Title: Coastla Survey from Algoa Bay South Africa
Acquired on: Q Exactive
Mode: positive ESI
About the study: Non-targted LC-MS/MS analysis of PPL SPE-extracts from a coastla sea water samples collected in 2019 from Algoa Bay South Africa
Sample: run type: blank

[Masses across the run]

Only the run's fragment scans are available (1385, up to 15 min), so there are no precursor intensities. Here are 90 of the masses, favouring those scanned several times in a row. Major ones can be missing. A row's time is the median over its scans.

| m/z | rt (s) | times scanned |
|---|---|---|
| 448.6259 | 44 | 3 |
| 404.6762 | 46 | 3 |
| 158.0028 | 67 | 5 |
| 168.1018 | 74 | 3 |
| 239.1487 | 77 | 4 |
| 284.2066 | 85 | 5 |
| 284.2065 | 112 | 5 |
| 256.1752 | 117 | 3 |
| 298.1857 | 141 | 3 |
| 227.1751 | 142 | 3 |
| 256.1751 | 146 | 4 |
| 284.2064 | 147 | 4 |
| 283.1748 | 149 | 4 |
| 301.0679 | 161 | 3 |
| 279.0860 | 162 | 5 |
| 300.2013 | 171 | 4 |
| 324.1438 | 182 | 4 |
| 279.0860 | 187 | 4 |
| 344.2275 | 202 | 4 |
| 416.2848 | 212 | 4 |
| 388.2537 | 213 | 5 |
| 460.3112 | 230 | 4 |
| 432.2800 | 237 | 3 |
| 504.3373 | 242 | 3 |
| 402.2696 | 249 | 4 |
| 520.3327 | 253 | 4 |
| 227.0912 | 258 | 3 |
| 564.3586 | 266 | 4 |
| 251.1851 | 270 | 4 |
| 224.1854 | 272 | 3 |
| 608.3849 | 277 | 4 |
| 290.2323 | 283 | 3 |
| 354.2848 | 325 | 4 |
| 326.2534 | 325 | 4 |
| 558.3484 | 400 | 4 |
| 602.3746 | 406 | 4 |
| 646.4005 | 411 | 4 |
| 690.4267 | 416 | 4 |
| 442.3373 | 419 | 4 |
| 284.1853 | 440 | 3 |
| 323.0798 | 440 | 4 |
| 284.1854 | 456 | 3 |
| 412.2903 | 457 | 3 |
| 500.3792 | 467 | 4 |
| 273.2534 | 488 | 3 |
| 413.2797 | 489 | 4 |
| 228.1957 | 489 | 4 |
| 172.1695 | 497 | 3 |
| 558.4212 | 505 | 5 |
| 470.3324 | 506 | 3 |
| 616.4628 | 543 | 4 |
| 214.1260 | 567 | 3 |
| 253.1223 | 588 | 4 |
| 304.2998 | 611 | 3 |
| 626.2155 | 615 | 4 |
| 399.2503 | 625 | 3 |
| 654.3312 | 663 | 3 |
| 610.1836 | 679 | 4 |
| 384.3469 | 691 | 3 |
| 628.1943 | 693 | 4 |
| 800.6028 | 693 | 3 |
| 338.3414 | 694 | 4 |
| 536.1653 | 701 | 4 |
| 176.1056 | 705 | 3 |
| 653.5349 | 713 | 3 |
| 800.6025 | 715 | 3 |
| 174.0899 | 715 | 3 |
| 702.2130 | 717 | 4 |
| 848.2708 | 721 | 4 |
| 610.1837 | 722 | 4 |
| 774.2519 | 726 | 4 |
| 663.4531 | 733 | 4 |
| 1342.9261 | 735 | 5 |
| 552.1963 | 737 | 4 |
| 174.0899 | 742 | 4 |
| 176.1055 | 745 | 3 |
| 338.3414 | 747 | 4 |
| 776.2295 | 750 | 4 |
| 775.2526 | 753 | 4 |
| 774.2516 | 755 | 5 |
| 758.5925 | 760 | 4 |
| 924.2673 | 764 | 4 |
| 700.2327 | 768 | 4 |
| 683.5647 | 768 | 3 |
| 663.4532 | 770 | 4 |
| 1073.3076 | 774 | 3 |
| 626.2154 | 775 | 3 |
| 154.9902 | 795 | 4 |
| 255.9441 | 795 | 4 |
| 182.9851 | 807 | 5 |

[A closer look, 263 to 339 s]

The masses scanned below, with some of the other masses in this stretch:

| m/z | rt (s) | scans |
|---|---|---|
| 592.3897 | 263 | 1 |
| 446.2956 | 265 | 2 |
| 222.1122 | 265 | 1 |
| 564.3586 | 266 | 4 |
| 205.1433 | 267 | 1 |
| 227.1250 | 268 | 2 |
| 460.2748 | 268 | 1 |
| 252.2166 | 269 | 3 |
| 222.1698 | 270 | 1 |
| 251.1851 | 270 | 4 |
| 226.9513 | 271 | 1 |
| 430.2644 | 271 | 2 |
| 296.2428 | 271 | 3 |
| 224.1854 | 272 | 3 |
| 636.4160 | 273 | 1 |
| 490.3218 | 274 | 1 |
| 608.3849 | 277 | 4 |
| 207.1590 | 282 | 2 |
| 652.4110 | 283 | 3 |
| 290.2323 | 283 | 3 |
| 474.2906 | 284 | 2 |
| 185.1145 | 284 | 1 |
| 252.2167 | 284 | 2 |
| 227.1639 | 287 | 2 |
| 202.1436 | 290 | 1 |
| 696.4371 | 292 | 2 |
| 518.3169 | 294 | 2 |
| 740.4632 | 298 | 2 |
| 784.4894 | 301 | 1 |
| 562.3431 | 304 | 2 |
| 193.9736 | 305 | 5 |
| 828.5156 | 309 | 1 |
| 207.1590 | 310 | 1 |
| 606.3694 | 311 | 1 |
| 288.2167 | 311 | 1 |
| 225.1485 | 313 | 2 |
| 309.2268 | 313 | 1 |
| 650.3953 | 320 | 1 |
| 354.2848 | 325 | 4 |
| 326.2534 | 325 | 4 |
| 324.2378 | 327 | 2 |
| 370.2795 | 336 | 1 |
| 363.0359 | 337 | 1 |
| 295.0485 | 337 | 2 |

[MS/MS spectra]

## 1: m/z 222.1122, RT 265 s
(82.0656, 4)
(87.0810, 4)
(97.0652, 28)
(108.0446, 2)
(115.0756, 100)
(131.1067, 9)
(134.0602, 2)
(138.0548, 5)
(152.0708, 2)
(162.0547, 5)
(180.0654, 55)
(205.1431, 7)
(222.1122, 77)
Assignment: Ion C12H16NO3+, likely [M+H]+ of C12H15NO3; structure open. Confidence 0.89.
Fragment ions:
  m/z 222.1122 C12H16NO3+ precursor
  m/z 180.0654 C9H10NO3+ (C3H6 lost)
  m/z 162.0547 C9H8NO2+ (C3H8O lost)
  m/z 138.0548 C7H8NO2+ (C5H8O lost)
  m/z 115.0756 C6H11O2+
  m/z 97.0652 C6H9O+
  m/z 82.0656 C5H8N+

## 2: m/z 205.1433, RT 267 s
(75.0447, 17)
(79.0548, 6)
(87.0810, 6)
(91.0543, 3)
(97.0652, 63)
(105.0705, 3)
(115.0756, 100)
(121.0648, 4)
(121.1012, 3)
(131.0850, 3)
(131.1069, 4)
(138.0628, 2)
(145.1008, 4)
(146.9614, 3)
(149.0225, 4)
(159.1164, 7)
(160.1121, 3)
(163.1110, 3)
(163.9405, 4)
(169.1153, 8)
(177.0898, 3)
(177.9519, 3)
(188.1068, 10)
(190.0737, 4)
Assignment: Ion C10H21O4+, likely [M+H]+ of C10H20O4; structure open. Confidence 0.94.
Fragment ions:
  m/z 131.1069 C7H15O2+ (C3H6O2 lost)
  m/z 115.0756 C6H11O2+ (C4H10O2 lost)
  m/z 97.0652 C6H9O+
  m/z 87.0810 C5H11O+
  m/z 79.0548 C6H7+
  m/z 75.0447 C3H7O2+

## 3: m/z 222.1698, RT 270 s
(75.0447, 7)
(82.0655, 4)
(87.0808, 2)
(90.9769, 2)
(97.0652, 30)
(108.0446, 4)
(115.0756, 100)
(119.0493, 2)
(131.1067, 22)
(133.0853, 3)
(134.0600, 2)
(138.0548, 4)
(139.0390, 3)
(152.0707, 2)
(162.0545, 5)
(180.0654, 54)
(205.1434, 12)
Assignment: Elutes with scan 2, and the two masses fit one molecule, C10H20O4, as [M+H]+ there and [M+NH4]+ here. The ion is then C10H24NO4+.
Fragment ions:
  m/z 205.1434 C10H21O4+ (NH3 lost)
  m/z 131.1067 C7H15O2+ (C3H9NO2 lost)
  m/z 115.0756 C6H11O2+
  m/z 97.0652 C6H9O+
  m/z 75.0447 C3H7O2+

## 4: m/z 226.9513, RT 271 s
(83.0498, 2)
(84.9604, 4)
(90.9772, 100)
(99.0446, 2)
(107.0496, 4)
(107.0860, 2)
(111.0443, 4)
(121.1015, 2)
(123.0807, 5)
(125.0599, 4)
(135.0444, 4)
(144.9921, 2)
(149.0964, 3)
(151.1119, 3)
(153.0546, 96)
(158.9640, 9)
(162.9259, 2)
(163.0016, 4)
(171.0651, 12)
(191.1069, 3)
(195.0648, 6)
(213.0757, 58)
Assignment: Likely salt cluster ion. This scan alone may not settle the call. Confidence 0.95.

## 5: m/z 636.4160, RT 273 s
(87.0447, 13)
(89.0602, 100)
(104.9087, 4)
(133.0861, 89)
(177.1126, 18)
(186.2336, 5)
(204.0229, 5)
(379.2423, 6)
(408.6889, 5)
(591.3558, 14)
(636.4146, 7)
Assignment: Ion C28H62NO14+, likely [M+NH4]+ of C28H58O14; structure open. Confidence 0.92. Likely class: Organooxygen compounds.
Fragment ions:
  m/z 636.4146 C28H62NO14+ precursor
  m/z 177.1126 C8H17O4+
  m/z 133.0861 C6H13O3+
  m/z 89.0602 C4H9O2+
  m/z 87.0447 C4H7O2+
Structure candidates for C28H58O14 [M+NH4]+, most likely first:
  CCOCCOCCOCCOCCOCCOCCOCCOCCOCCOCCOCCOCCOCCO (19%)
  OCCOCCOCCOCCOCCOCCOCCCCOCCOCCOCCOCCOCCOCCO (in silico) (13%)
  not listed (68%)

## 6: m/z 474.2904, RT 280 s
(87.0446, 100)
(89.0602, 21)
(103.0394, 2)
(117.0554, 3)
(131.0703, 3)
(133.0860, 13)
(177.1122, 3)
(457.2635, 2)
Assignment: Ion C20H44NO11+, likely [M+NH4]+ of C20H40O11; structure open. Confidence 1.00. Likely class: Organooxygen compounds.
Fragment ions:
  m/z 133.0860 C6H13O3+
  m/z 89.0602 C4H9O2+
  m/z 87.0446 C4H7O2+
Structure candidates for C20H40O11 [M+NH4]+, most likely first:
  CC(=O)OCCOCCOCCOCCOCCOCCOCCOCCOCCO (in silico) (23%)
  not listed (77%)

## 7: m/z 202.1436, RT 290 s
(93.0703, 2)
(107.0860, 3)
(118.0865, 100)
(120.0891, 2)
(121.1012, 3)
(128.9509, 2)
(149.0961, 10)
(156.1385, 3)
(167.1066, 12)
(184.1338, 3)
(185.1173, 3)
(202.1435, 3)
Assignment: Ion C10H20NO3+, likely [M+H]+ of C10H19NO3; structure open. Confidence 0.99.
Fragment ions:
  m/z 202.1435 C10H20NO3+ precursor
  m/z 167.1066 C10H15O2+ (H2O + NH3 lost)
  m/z 149.0961 C10H13O+ (2 H2O + NH3 lost)
  m/z 118.0865 C5H12NO2+ (C5H8O lost)

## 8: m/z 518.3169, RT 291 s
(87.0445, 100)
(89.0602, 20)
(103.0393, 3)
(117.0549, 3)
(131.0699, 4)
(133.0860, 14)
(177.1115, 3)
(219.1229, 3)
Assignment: Ion C22H48NO12+, likely [M+NH4]+ of C22H44O12; structure open. Confidence 1.00.
Fragment ions:
  m/z 133.0860 C6H13O3+
  m/z 89.0602 C4H9O2+
  m/z 87.0445 C4H7O2+
Structure candidates for C22H44O12 [M+NH4]+, most likely first:
  CC(=O)OCCOCCOCCOCCOCCOCCOCCOCCOCCOCCO (in silico) (21%)
  COC(=O)CCOCCOCCOCCOCCOCCOCCOCCOCCOCCO (3%)
  not listed (76%)

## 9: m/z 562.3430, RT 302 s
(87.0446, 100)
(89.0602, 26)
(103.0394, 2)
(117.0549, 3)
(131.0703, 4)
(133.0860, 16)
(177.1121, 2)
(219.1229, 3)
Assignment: Ion C24H52NO13+, likely [M+NH4]+ of C24H48O13; structure open. Confidence 1.00.
Fragment ions:
  m/z 133.0860 C6H13O3+
  m/z 89.0602 C4H9O2+
  m/z 87.0446 C4H7O2+
Structure candidates for C24H48O13 [M+NH4]+, most likely first:
  CC(=O)OCCOCCOCCOCCOCCOCCOCCOCCOCCOCCOCCO (in silico) (22%)
  not listed (78%)

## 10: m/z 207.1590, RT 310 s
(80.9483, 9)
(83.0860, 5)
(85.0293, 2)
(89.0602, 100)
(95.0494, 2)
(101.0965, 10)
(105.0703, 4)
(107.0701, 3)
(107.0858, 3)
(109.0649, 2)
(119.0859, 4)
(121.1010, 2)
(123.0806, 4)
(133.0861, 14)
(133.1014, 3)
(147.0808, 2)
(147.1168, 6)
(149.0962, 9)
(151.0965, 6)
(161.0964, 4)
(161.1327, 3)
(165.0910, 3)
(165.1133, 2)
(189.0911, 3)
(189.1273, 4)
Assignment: C10H22O4, seen as [M+H]+; assigned to Triethylene glycol monobutyl ether, CCCCOCCOCCOCCO. Confidence 0.93. Likely class: Organooxygen compounds.
Fragment ions:
  m/z 151.0965 C6H15O4+ from *OCCOCCOCCO
  m/z 133.0861 C6H13O3+ from *CCOCCOCCO
  m/z 101.0965 C6H13O+ from *CCOCCCC
  m/z 89.0602 C4H9O2+ from *CCOCCO
  m/z 83.0860 C6H11+
Structure candidates for C10H22O4 [M+H]+, most likely first:
  Triethylene glycol monobutyl ether, CCCCOCCOCCOCCO (93%)
  not listed (7%)

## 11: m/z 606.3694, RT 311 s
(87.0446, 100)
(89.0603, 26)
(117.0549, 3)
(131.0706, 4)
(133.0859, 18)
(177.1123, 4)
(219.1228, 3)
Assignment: Ion C26H56NO14+, likely [M+NH4]+ of C26H52O14; structure open. Confidence 1.00.
Fragment ions:
  m/z 133.0859 C6H13O3+
  m/z 89.0603 C4H9O2+
  m/z 87.0446 C4H7O2+
Structure candidates for C26H52O14 [M+NH4]+, most likely first:
  CC(=O)OCCOCCOCCOCCOCCOCCOCCOCCOCCOCCOCCOCCO (in silico) (23%)
  not listed (77%)

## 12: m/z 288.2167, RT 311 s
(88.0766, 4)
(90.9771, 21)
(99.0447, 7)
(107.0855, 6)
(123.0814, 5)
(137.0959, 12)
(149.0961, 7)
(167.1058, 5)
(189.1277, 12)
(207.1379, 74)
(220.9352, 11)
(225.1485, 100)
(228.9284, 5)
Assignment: Ion C15H30NO4+, likely [M+NH4]+ of C15H26O4; structure open. Confidence 0.94.
Fragment ions:
  m/z 225.1485 C13H21O3+
  m/z 207.1379 C13H19O2+
  m/z 189.1277 C13H17O+
  m/z 149.0961 C10H13O+
  m/z 137.0959 C9H13O+
  m/z 123.0814 C8H11O+
  m/z 107.0855 C8H11+
  m/z 99.0447 C5H7O2+

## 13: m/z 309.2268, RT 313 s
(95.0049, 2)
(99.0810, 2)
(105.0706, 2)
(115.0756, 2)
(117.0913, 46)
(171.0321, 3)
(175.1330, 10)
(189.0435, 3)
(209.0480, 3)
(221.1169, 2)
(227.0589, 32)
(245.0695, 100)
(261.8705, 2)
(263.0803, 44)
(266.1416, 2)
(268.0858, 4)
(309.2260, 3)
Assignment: Ion C15H33O6+, likely [M+H]+ of C15H32O6; structure open. Much of the strong signal is not assigned to this ion.

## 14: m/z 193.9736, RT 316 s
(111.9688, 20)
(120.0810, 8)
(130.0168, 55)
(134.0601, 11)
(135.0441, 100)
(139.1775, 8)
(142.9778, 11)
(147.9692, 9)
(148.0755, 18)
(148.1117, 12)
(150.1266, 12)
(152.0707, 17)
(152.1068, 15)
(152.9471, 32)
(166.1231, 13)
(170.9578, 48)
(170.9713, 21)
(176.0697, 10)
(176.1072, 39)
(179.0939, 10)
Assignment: Unassigned.

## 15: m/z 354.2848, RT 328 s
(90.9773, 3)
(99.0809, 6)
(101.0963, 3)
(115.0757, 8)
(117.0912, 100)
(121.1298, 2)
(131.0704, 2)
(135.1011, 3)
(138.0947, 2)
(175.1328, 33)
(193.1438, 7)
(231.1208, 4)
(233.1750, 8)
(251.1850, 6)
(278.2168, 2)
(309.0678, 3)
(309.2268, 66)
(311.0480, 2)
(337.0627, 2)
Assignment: Ion C17H40NO6+, likely [M+NH4]+ of C17H36O6; structure open. Confidence 0.98.
Fragment ions:
  m/z 309.2268 C15H33O6+ (C2H7N lost)
  m/z 251.1850 C12H27O5+
  m/z 193.1438 C9H21O4+
  m/z 175.1328 C9H19O3+
  m/z 117.0912 C6H13O2+
  m/z 115.0757 C6H11O2+
  m/z 99.0809 C6H11O+
Structure candidates for C17H36O6 [M+NH4]+, most likely first:
  CCOCC(C)OCC(C)OCC(C)OCC(C)OCC(C)O (43%)
  CCOC(C)COC(C)COC(C)COC(C)COC(C)CO (11%)
  CCOCCCOCCCOCCCOCCCOCCCO (in silico) (3%)
  not listed (43%)

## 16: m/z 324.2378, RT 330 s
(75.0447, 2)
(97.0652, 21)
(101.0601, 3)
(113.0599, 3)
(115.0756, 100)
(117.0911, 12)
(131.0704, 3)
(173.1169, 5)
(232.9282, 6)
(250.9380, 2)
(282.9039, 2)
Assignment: Ion C15H34NO6+, likely [M+NH4]+ of C15H30O6; structure open. Confidence 0.96.
Fragment ions:
  m/z 173.1169 C9H17O3+
  m/z 117.0911 C6H13O2+
  m/z 115.0756 C6H11O2+
  m/z 97.0652 C6H9O+

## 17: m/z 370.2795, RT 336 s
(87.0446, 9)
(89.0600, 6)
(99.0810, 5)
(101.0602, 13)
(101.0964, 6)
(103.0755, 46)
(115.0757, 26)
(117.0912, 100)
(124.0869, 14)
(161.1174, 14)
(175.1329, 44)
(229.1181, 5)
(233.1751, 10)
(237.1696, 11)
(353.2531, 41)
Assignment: Ion C17H40NO7+, likely [M+NH4]+ of C17H36O7; structure open. Confidence 0.99. Likely class: Organooxygen compounds.
Fragment ions:
  m/z 353.2531 C17H37O7+ (NH3 lost)
  m/z 237.1696 C11H25O5+
  m/z 175.1329 C9H19O3+
  m/z 161.1174 C8H17O3+
  m/z 117.0912 C6H13O2+
  m/z 115.0757 C6H11O2+
  m/z 103.0755 C5H11O2+
  m/z 101.0964 C6H13O+
  m/z 101.0602 C5H9O2+
  m/z 99.0810 C6H11O+
  m/z 89.0600 C4H9O2+
  m/z 87.0446 C4H7O2+

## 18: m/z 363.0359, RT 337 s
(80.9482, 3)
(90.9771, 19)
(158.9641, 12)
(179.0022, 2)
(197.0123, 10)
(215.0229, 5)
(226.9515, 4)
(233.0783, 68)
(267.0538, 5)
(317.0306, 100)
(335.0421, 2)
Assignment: Precursor loses CH2O2 to 317.0306. Ranked ion formulas (unconfirmed): C10H17KN2O8P+, score 0.27.

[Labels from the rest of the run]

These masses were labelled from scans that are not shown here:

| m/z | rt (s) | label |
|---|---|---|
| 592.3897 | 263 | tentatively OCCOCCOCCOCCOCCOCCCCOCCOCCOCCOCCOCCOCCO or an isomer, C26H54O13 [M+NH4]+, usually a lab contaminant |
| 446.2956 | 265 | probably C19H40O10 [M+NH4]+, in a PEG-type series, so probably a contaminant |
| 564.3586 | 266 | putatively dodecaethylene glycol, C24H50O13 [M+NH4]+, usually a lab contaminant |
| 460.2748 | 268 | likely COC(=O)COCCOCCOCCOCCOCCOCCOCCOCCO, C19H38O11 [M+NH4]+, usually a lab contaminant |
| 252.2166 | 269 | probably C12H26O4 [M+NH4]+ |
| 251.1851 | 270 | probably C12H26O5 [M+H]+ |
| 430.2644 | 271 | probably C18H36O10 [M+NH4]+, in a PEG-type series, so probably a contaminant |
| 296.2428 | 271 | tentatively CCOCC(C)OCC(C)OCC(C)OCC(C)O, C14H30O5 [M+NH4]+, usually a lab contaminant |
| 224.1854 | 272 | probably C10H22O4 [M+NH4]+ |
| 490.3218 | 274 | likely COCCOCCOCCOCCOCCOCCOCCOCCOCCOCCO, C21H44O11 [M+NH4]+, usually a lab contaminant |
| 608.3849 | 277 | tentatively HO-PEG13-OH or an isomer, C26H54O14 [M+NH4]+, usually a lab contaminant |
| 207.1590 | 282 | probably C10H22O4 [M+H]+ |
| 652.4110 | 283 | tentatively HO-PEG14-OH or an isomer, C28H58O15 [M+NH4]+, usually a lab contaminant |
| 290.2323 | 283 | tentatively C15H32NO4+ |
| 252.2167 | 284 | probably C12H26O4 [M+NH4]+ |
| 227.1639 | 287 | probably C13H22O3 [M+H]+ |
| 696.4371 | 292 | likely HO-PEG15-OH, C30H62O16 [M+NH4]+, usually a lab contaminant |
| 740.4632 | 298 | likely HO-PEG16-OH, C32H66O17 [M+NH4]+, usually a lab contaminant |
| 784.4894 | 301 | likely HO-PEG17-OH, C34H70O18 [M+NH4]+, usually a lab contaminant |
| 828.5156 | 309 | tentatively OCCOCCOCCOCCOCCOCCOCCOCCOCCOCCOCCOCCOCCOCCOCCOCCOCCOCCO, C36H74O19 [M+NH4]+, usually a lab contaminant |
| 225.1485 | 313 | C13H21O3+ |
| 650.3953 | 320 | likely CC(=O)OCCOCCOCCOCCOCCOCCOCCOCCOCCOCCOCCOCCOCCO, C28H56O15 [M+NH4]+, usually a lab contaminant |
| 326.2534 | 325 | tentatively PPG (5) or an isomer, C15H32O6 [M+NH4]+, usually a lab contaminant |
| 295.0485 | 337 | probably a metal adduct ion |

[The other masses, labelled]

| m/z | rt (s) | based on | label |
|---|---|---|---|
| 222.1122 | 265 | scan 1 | probably C12H15NO3 [M+H]+ |
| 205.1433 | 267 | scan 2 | probably C10H20O4 [M+H]+ |
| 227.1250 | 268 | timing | probably [M+Na]+ of the molecule that gives 205.1433 (C10H20O4) |
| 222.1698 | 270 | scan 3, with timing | probably [M+NH4]+ of the molecule that gives 205.1433 (C10H20O4) |
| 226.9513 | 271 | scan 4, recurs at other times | probably a salt cluster ion (perhaps background, or a peak's tail) |
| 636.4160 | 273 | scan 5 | probably C28H58O14 [M+NH4]+, in a PEG-type series, so probably a contaminant |
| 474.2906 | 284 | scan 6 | probably C20H40O11 [M+NH4]+, in a PEG-type series, so probably a contaminant |
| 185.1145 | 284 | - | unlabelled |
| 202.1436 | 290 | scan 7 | probably C10H19NO3 [M+H]+ |
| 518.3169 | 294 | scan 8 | probably C22H44O12 [M+NH4]+, in a PEG-type series, so probably a contaminant |
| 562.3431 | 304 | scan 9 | probably C24H48O13 [M+NH4]+, in a PEG-type series, so probably a contaminant |
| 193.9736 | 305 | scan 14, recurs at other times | unlabelled (perhaps background, or a peak's tail) |
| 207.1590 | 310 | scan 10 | Triethylene glycol monobutyl ether, C10H22O4 [M+H]+, usually a lab contaminant |
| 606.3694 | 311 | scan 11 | probably C26H52O14 [M+NH4]+, in a PEG-type series, so probably a contaminant |
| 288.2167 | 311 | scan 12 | probably C15H26O4 [M+NH4]+ |
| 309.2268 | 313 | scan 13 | probably C15H32O6 [M+H]+ (the spectrum may be mixed) |
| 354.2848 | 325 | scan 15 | probably C17H36O6 [M+NH4]+ |
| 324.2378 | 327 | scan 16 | probably C15H30O6 [M+NH4]+ |
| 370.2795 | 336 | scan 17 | probably C17H36O7 [M+NH4]+ |
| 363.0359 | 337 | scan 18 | unlabelled |

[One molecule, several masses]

- At 267 s, 3 masses probably come from one molecule, C10H20O4: 205.1433 [M+H]+, 227.1250 [M+Na]+ and 222.1698 [M+NH4]+.